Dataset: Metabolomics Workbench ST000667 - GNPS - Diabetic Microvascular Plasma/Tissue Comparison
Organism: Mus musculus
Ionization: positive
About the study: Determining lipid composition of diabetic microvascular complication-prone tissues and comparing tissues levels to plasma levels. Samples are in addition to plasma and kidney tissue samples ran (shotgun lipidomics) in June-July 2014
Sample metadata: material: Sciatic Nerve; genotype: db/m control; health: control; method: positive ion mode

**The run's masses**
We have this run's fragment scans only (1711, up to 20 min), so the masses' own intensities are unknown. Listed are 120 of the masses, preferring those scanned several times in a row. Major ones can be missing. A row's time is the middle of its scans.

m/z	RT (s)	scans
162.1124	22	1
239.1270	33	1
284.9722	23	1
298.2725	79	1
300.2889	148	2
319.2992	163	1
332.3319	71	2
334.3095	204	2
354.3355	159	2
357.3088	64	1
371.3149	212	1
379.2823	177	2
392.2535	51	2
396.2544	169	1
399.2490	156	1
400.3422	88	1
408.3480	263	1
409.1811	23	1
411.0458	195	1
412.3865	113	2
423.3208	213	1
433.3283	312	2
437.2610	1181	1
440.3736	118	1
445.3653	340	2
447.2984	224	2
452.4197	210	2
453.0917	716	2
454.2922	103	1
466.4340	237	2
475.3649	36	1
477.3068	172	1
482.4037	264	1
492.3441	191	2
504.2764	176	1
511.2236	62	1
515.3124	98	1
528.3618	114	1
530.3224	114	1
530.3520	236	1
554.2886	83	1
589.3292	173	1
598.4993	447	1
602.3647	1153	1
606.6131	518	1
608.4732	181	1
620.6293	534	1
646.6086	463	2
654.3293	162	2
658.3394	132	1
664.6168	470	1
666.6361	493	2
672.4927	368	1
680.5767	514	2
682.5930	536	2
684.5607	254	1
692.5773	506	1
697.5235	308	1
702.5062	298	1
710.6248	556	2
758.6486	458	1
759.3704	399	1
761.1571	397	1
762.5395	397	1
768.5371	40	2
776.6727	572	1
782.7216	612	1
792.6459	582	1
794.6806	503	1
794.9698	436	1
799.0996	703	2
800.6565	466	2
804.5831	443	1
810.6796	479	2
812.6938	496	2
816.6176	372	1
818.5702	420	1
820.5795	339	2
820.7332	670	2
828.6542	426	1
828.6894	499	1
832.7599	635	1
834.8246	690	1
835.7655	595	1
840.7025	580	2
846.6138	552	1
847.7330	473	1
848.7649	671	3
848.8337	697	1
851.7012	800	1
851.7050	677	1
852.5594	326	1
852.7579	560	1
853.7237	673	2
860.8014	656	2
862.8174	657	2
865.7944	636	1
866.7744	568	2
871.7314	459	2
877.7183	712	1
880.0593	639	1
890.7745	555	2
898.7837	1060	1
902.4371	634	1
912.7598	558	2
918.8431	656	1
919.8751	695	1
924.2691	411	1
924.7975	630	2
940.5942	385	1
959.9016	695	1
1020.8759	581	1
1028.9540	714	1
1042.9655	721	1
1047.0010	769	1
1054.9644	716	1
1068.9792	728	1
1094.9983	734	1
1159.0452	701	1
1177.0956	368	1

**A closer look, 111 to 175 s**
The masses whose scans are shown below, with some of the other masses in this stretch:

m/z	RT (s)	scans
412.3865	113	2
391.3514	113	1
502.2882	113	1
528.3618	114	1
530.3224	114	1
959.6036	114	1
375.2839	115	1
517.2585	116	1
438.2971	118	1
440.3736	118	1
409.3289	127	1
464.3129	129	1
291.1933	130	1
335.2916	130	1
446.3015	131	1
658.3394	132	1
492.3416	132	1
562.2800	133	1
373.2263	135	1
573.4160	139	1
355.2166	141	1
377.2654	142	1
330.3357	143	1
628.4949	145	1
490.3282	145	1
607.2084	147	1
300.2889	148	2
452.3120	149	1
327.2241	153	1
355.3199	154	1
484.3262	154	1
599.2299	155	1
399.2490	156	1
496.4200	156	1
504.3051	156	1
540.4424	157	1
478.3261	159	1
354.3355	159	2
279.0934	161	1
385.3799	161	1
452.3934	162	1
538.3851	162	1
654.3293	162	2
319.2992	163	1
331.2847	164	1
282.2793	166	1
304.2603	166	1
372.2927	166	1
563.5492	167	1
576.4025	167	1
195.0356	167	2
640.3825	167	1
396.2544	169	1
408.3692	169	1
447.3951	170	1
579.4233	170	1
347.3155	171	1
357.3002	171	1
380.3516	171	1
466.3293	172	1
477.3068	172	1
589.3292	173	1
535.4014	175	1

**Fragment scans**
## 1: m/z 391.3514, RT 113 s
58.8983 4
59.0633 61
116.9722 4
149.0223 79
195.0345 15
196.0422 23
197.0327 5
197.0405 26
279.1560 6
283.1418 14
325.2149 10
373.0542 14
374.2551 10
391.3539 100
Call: The ion is C21H47N2O4+. This ion alone may not settle the call.

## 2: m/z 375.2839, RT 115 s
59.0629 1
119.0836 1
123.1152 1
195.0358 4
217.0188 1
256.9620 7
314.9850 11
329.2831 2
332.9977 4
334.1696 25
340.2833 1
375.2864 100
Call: The ion is C22H40NaO3+. This ion alone may not settle the call.

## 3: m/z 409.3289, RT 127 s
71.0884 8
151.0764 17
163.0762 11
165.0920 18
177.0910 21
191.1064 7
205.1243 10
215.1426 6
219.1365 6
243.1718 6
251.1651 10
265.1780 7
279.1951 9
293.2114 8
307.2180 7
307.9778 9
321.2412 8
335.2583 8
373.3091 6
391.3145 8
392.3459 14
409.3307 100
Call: Ion formula probably C25H45O4+.
Peaks: 151.0764 = C9H11O2+; 163.0762 = C10H11O2+; 165.0920 = C10H13O2+; 177.0910 = C11H13O2+; 191.1064 = C12H15O2+; 205.1243 = C13H17O2+; 215.1426 = C15H19O+; 251.1651 = C15H23O3+ loss of C10H22O; 279.1951 = C17H27O3+ loss of C8H18O; 293.2114 = C18H29O3+ loss of C7H16O; 321.2412 = C20H33O3+ loss of C5H12O; 335.2583 = C21H35O3+ loss of C4H10O; 373.3091 = C25H41O2+ loss of 2 H2O; 409.3307 = C25H45O4+ (precursor)

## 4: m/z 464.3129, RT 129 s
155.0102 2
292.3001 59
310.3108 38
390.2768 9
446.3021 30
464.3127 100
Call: The ion is C23H47NO6P+.
Peaks: 292.3001 = C20H38N+ loss of C3H9O6P; 310.3108 = C20H40NO+ loss of C3H7O5P; 390.2768 = C20H41NO4P+ loss of C3H6O2; 446.3021 = C23H45NO5P+ loss of H2O; 464.3127 = C23H47NO6P+ (precursor)

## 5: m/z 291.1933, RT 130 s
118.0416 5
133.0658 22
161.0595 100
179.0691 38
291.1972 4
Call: Octinoxate, C18H26O3, [M+H]+, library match (level 2). SMILES CCCCC(CC)COC(=O)C=Cc1ccc(OC)cc1.
Peaks: 133.0658 = C9H9O+ loss of C9H18O2; 161.0595 = C10H9O2+ loss of C8H18O; 291.1972 = C18H27O3+ (precursor)

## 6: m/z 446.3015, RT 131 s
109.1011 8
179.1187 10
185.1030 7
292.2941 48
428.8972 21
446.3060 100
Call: The ion is C23H45NO5P+. This ion alone may not settle the call.

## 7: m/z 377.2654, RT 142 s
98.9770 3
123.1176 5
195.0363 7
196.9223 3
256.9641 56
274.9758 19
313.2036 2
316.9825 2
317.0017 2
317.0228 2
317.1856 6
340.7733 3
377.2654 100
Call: The ion is C21H38NaO4+. This ion alone may not settle the call.

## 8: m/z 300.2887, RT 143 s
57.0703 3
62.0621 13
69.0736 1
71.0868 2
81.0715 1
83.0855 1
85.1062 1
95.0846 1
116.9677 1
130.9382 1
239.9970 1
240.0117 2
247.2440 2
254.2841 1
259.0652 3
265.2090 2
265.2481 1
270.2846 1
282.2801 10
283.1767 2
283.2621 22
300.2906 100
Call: Ion C18H38NO2+, likely [M+H]+ of C18H37NO2; structure open. Likely class: Organonitrogen compounds.
Peaks: 57.0703 = C4H9+; 71.0868 = C5H11+; 83.0855 = C6H11+; 95.0846 = C7H11+; 247.2440 = C18H31+ loss of 2 H2O + NH3; 254.2841 = C17H36N+ loss of CH2O2; 282.2801 = C18H36NO+ loss of H2O; 283.2621 = C18H35O2+ loss of NH3; 300.2906 = C18H38NO2+ (precursor)

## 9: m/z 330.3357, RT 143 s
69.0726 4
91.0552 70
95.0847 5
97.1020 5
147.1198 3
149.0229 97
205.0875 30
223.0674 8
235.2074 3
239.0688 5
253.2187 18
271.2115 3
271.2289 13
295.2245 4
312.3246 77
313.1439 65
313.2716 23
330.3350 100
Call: Ion formula probably C20H44NO2+.

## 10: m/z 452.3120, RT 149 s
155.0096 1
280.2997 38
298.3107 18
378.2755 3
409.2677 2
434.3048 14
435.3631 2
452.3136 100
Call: Tentative: LPE O-17:1 (C22H46NO6P, [M+H]+).
Peaks: 155.0096 = C3H8O5P+; 280.2997 = C19H38N+ loss of C3H9O6P; 298.3107 = C19H40NO+ loss of C3H7O5P; 378.2755 = C19H41NO4P+ loss of C3H6O2; 452.3136 = C22H47NO6P+ (precursor)

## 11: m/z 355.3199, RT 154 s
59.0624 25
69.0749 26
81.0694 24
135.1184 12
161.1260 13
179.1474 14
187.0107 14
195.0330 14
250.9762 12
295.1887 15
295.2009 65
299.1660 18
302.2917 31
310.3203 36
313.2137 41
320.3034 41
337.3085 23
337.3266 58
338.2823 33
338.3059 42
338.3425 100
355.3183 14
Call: Ion formula probably C22H43O3+.

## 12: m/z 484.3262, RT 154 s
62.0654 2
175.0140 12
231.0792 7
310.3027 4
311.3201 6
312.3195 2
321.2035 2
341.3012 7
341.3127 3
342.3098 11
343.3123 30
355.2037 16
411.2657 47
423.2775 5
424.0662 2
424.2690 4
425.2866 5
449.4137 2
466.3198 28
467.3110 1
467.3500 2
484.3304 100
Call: Precursor loses H2O to 466.3198, C2H8NO4P to 343.3123. No confident formula. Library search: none.

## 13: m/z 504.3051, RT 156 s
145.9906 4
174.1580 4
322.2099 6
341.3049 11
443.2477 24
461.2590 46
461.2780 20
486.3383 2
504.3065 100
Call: The ion is C23H48NNaO7P+. A better scan would help confirm this.

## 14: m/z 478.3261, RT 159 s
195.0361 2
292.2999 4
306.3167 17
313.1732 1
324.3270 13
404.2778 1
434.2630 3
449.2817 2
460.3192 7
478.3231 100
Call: Precursor loses H2O to 460.3192. Formula candidates: C26H44N3O5+ 0.72. If right, neutral C26H43N3O5, [M+H]+. Assuming C26H44N3O5+: assigned ions: 460.3192 C26H42N3O4+, 434.2630 C23H36N3O5+, 306.3167 C21H40N+, 292.2999 C20H38N+. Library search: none.

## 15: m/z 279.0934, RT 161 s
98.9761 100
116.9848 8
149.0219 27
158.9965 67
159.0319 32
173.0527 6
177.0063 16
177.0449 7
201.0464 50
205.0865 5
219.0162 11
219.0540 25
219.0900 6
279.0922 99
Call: The ion is C18H16OP+. Some main peaks are unassigned, so the spectrum may be mixed.

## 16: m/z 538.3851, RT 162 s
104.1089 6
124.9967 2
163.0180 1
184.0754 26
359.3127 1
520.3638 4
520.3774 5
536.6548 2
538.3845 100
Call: Probably LPC 19:0, C27H56NO7P, as [M+H]+.
Peaks: 184.0754 = C12H10NO+; 520.3774 = C27H55NO6P+ loss of H2O; 538.3845 = C27H57NO7P+ (precursor)

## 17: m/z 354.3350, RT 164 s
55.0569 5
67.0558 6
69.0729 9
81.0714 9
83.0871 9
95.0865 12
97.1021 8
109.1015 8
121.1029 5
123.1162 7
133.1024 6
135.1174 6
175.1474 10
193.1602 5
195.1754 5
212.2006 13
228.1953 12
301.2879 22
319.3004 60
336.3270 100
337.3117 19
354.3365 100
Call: The ion is C22H44NO2+.
Peaks: 95.0865 = C7H11+; 97.1021 = C7H13+; 109.1015 = C8H13+; 123.1162 = C9H15+; 133.1024 = C10H13+; 135.1174 = C10H15+; 175.1474 = C13H19+; 193.1602 = C13H21O+; 195.1754 = C13H23O+ loss of C9H21NO; 212.2006 = C13H26NO+ loss of C9H18O; 228.1953 = C13H26NO2+ loss of C9H18; 301.2879 = C22H37+ loss of 2 H2O + NH3; 319.3004 = C22H39O+ loss of H2O + NH3; 336.3270 = C22H42NO+ loss of H2O; 337.3117 = C22H41O2+ loss of NH3; 354.3365 = C22H44NO2+ (precursor)

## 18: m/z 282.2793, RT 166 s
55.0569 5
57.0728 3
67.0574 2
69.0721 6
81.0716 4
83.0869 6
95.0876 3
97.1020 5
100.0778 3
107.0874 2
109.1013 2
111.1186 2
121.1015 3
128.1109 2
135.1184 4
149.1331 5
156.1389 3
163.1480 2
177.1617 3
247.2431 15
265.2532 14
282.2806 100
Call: Ion C18H36NO+, likely [M+H]+ of C18H35NO; structure open. Likely class: Fatty Acyls.
Peaks: 83.0869 = C6H11+ loss of C12H25NO; 97.1020 = C7H13+ loss of C11H23NO; 109.1013 = C8H13+ loss of C10H23NO; 121.1015 = C9H13+; 149.1331 = C11H17+; 156.1389 = C9H18NO+ loss of C9H18; 247.2431 = C18H31+ loss of H2O + NH3; 265.2532 = C18H33O+ loss of NH3; 282.2806 = C18H36NO+ (precursor)

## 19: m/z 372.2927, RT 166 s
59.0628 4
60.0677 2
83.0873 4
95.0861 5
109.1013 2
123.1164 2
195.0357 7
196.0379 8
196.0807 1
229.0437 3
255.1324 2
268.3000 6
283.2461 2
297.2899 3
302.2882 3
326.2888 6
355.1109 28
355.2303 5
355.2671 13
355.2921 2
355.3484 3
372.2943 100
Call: Precursor loses NH3 to 355.2671, CH2O2 to 326.2888. Low-mass fragments fit 109.1013 C8H13+, 95.0861 C7H11+. No confident formula. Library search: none.

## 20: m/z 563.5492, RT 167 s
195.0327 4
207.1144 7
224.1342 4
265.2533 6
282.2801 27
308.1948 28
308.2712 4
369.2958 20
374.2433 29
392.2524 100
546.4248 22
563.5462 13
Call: Appears at about the same time as scan 18, and the two masses fit one molecule, C18H35NO, as [M+H]+ there and [2M+H]+ here. So this ion is probably C36H71N2O2+.

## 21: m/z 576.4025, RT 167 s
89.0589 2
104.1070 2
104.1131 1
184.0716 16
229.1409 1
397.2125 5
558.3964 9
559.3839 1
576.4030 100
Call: Precursor loses H2O to 558.3964. Low-mass fragments fit 104.1070 C5H14NO+, 89.0589 C4H9O2+. No confident formula. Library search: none.

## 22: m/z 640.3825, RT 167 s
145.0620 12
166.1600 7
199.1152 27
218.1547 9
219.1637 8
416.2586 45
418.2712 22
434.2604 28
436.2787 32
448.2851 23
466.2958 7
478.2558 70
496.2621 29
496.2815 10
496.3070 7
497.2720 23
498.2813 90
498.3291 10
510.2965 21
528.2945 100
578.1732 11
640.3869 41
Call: [M+H]+ of C37H53NO8; best candidate, uncertain: Moxidectin, CON=C1CC2(CC3CC(CC=C(C)CC(C)C=CC=C4COC5C(O)C(C)=CC(C(=O)O3)C45O)O2)OC(C(C)=CC(C)C)C1C.
Peaks: 166.1600 = C11H20N+; 218.1547 = C14H20NO+; 416.2586 = C28H34NO2+; 418.2712 = C25H38O5+•; 448.2851 = C29H38NO3+ loss of C8H16O5; 466.2958 = C29H40NO4+ loss of C8H14O4; 478.2558 = C26H38O8+•; 496.3070 = C30H42NO5+ loss of C7H12O3; 510.2965 = C31H42O6+•; 528.2945 = C30H42NO7+ loss of C7H12O; 640.3869 = C37H54NO8+ (precursor)
Ranked candidates for C37H53NO8 [M+H]+: Moxidectin, CON=C1CC2(CC3CC(CC=C(C)CC(C)C=CC=C4COC5C(O)C(C)=CC(C(=O)O3)C45O)O2)OC(C(C)=CC(C)C)C1C, p=0.58; CON=C1CC2(CC3CC(CC=C(C)CC(C)C=CC=C4COC5C(O)C(C)C=C(C(=O)O3)C45O)O2)OC(C(C)=CC(C)C)C1C, p=0.08; CC1=CCC2CC(CC3(CC(=NCO)C(C)C(C(C)=CC(C)C)O3)O2)OC(=O)C2C=C(C)C(O)C3OCC(=CC=CC(C)C1)C23O, p=0.08; not listed, p=0.26

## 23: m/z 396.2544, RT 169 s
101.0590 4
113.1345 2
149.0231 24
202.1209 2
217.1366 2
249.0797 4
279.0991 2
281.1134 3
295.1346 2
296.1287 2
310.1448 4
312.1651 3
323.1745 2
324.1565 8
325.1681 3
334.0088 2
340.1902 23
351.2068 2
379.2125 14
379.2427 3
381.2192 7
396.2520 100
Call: Formula candidates: C25H34NO3+ 0.15. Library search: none.

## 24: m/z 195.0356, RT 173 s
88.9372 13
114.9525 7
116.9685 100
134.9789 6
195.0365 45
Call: Likely inorganic or metal-containing ion.

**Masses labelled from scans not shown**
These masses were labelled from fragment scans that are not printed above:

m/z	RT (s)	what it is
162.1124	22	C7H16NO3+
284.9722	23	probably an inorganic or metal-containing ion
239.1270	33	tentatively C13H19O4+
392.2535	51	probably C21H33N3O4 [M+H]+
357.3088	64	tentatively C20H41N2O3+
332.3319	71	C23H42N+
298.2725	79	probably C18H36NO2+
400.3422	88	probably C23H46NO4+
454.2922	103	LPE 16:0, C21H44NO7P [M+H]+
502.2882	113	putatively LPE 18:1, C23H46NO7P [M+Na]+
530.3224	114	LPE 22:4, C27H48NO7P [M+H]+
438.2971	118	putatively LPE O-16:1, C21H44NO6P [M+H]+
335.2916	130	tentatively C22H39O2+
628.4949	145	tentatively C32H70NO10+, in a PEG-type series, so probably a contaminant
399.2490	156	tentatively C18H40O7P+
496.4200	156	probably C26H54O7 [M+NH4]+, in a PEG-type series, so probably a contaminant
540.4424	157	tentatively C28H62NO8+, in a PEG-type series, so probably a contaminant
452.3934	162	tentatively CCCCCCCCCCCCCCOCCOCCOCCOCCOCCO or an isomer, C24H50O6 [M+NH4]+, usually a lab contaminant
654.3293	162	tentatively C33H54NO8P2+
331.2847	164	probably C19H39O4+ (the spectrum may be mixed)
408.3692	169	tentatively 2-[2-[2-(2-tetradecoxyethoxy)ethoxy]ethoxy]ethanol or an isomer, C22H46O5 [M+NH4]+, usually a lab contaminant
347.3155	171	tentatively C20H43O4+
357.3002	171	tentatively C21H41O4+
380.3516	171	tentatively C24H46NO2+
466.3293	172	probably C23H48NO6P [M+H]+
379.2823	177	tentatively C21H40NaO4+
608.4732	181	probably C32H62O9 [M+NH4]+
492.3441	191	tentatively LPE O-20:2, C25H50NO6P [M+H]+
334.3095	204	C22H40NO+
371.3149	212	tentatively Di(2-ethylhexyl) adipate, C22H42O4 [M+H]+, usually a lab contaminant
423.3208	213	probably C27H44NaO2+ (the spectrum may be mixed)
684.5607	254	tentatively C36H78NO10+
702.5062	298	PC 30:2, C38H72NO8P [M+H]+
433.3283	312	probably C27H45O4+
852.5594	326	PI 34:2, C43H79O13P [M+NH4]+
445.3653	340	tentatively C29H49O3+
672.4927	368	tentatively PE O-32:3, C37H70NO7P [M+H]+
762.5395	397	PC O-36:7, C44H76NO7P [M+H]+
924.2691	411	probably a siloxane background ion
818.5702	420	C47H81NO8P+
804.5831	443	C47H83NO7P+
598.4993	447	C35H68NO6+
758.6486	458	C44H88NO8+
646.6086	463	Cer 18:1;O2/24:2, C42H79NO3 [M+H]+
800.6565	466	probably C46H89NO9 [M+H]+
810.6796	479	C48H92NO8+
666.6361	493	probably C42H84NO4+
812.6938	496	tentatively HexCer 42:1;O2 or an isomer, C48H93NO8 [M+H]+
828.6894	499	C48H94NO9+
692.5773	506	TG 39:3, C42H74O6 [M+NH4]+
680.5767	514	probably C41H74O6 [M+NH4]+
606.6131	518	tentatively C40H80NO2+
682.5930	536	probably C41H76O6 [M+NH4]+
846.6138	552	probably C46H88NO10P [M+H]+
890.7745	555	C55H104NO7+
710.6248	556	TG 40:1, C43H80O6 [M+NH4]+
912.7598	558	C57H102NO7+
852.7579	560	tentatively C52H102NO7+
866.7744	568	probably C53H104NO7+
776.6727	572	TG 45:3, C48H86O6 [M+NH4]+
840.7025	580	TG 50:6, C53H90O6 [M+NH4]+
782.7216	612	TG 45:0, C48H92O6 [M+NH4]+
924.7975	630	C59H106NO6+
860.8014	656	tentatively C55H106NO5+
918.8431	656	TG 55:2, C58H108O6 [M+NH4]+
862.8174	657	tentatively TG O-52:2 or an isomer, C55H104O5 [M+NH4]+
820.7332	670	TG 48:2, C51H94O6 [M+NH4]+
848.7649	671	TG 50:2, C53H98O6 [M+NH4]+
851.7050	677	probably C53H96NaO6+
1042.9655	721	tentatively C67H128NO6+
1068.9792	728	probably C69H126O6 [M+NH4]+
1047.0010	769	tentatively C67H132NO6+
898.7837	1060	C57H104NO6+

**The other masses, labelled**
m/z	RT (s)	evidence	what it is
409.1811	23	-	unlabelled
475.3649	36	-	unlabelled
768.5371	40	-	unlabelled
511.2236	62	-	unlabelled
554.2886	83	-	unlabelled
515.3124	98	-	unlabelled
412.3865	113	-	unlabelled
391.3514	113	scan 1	probably C21H47N2O4+
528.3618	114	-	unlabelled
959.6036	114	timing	probably [2M+H]+ of the molecule that gives 502.2882 (putatively LPE 18:1)
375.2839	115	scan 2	probably C22H40NaO3+
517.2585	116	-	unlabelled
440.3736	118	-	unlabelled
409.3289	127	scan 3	tentatively C25H45O4+
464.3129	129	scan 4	C23H47NO6P+
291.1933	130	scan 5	putatively Octinoxate, C18H26O3 [M+H]+, usually a lab contaminant
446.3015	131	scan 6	probably C23H45NO5P+
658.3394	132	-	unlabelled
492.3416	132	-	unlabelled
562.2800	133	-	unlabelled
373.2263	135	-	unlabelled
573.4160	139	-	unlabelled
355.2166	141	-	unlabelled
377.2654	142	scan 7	probably C21H38NaO4+
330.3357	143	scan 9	tentatively C20H44NO2+
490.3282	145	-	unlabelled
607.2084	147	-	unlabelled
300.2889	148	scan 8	probably C18H37NO2 [M+H]+
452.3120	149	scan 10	tentatively LPE O-17:1 or an isomer, C22H46NO6P [M+H]+
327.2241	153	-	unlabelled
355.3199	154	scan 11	tentatively C22H43O3+
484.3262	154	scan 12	unlabelled
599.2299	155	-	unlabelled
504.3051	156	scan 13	probably C23H48NNaO7P+
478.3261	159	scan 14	unlabelled
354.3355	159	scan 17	C22H44NO2+
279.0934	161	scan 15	probably C18H16OP+ (the spectrum may be mixed)
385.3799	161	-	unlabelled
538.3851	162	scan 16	likely LPC 19:0, C27H56NO7P [M+H]+
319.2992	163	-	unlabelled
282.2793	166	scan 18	probably C18H35NO [M+H]+
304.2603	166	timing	probably [M+Na]+ of the molecule that gives 282.2793 (C18H35NO)
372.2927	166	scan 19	unlabelled
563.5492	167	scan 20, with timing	probably [2M+H]+ of the molecule that gives 282.2793 (C18H35NO)
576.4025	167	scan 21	unlabelled
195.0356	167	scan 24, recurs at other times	probably an inorganic or metal-containing ion (perhaps background, or a peak's tail)
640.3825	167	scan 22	tentatively Moxidectin, C37H53NO8 [M+H]+
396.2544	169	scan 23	unlabelled
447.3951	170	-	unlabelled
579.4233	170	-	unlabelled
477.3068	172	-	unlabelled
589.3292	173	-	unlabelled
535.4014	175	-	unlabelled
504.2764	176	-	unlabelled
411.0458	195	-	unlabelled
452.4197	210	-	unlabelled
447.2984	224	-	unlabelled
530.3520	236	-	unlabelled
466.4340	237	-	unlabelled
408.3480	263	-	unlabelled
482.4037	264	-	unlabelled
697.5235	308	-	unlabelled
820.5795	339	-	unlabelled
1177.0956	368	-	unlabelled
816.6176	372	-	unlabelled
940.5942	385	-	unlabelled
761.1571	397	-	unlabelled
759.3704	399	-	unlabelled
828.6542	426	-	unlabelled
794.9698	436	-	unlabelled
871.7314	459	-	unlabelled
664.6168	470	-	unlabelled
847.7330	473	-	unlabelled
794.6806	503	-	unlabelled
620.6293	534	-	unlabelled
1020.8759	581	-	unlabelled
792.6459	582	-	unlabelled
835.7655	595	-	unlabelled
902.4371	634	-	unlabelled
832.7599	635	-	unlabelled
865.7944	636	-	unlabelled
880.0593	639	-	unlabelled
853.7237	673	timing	probably [M+Na]+ of the molecule that gives 848.7649 (TG 50:2)
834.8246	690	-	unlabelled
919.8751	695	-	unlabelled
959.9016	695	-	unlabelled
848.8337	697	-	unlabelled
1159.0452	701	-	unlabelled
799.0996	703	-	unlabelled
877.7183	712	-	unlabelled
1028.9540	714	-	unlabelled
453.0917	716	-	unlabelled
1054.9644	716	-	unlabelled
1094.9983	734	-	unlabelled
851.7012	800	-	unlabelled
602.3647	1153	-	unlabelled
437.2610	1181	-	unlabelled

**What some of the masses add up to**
- At 113 s, 2 masses probably come from one molecule, putatively LPE 18:1 (C23H46NO7P): 502.2882 [M+Na]+ and 959.6036 [2M+H]+.
- At 166 s, 3 masses probably come from one molecule, C18H35NO: 282.2793 [M+H]+, 304.2603 [M+Na]+ and 563.5492 [2M+H]+.
- At 671 s, 2 masses probably come from one molecule, TG 50:2 (C53H98O6): 848.7649 [M+NH4]+ and 853.7237 [M+Na]+.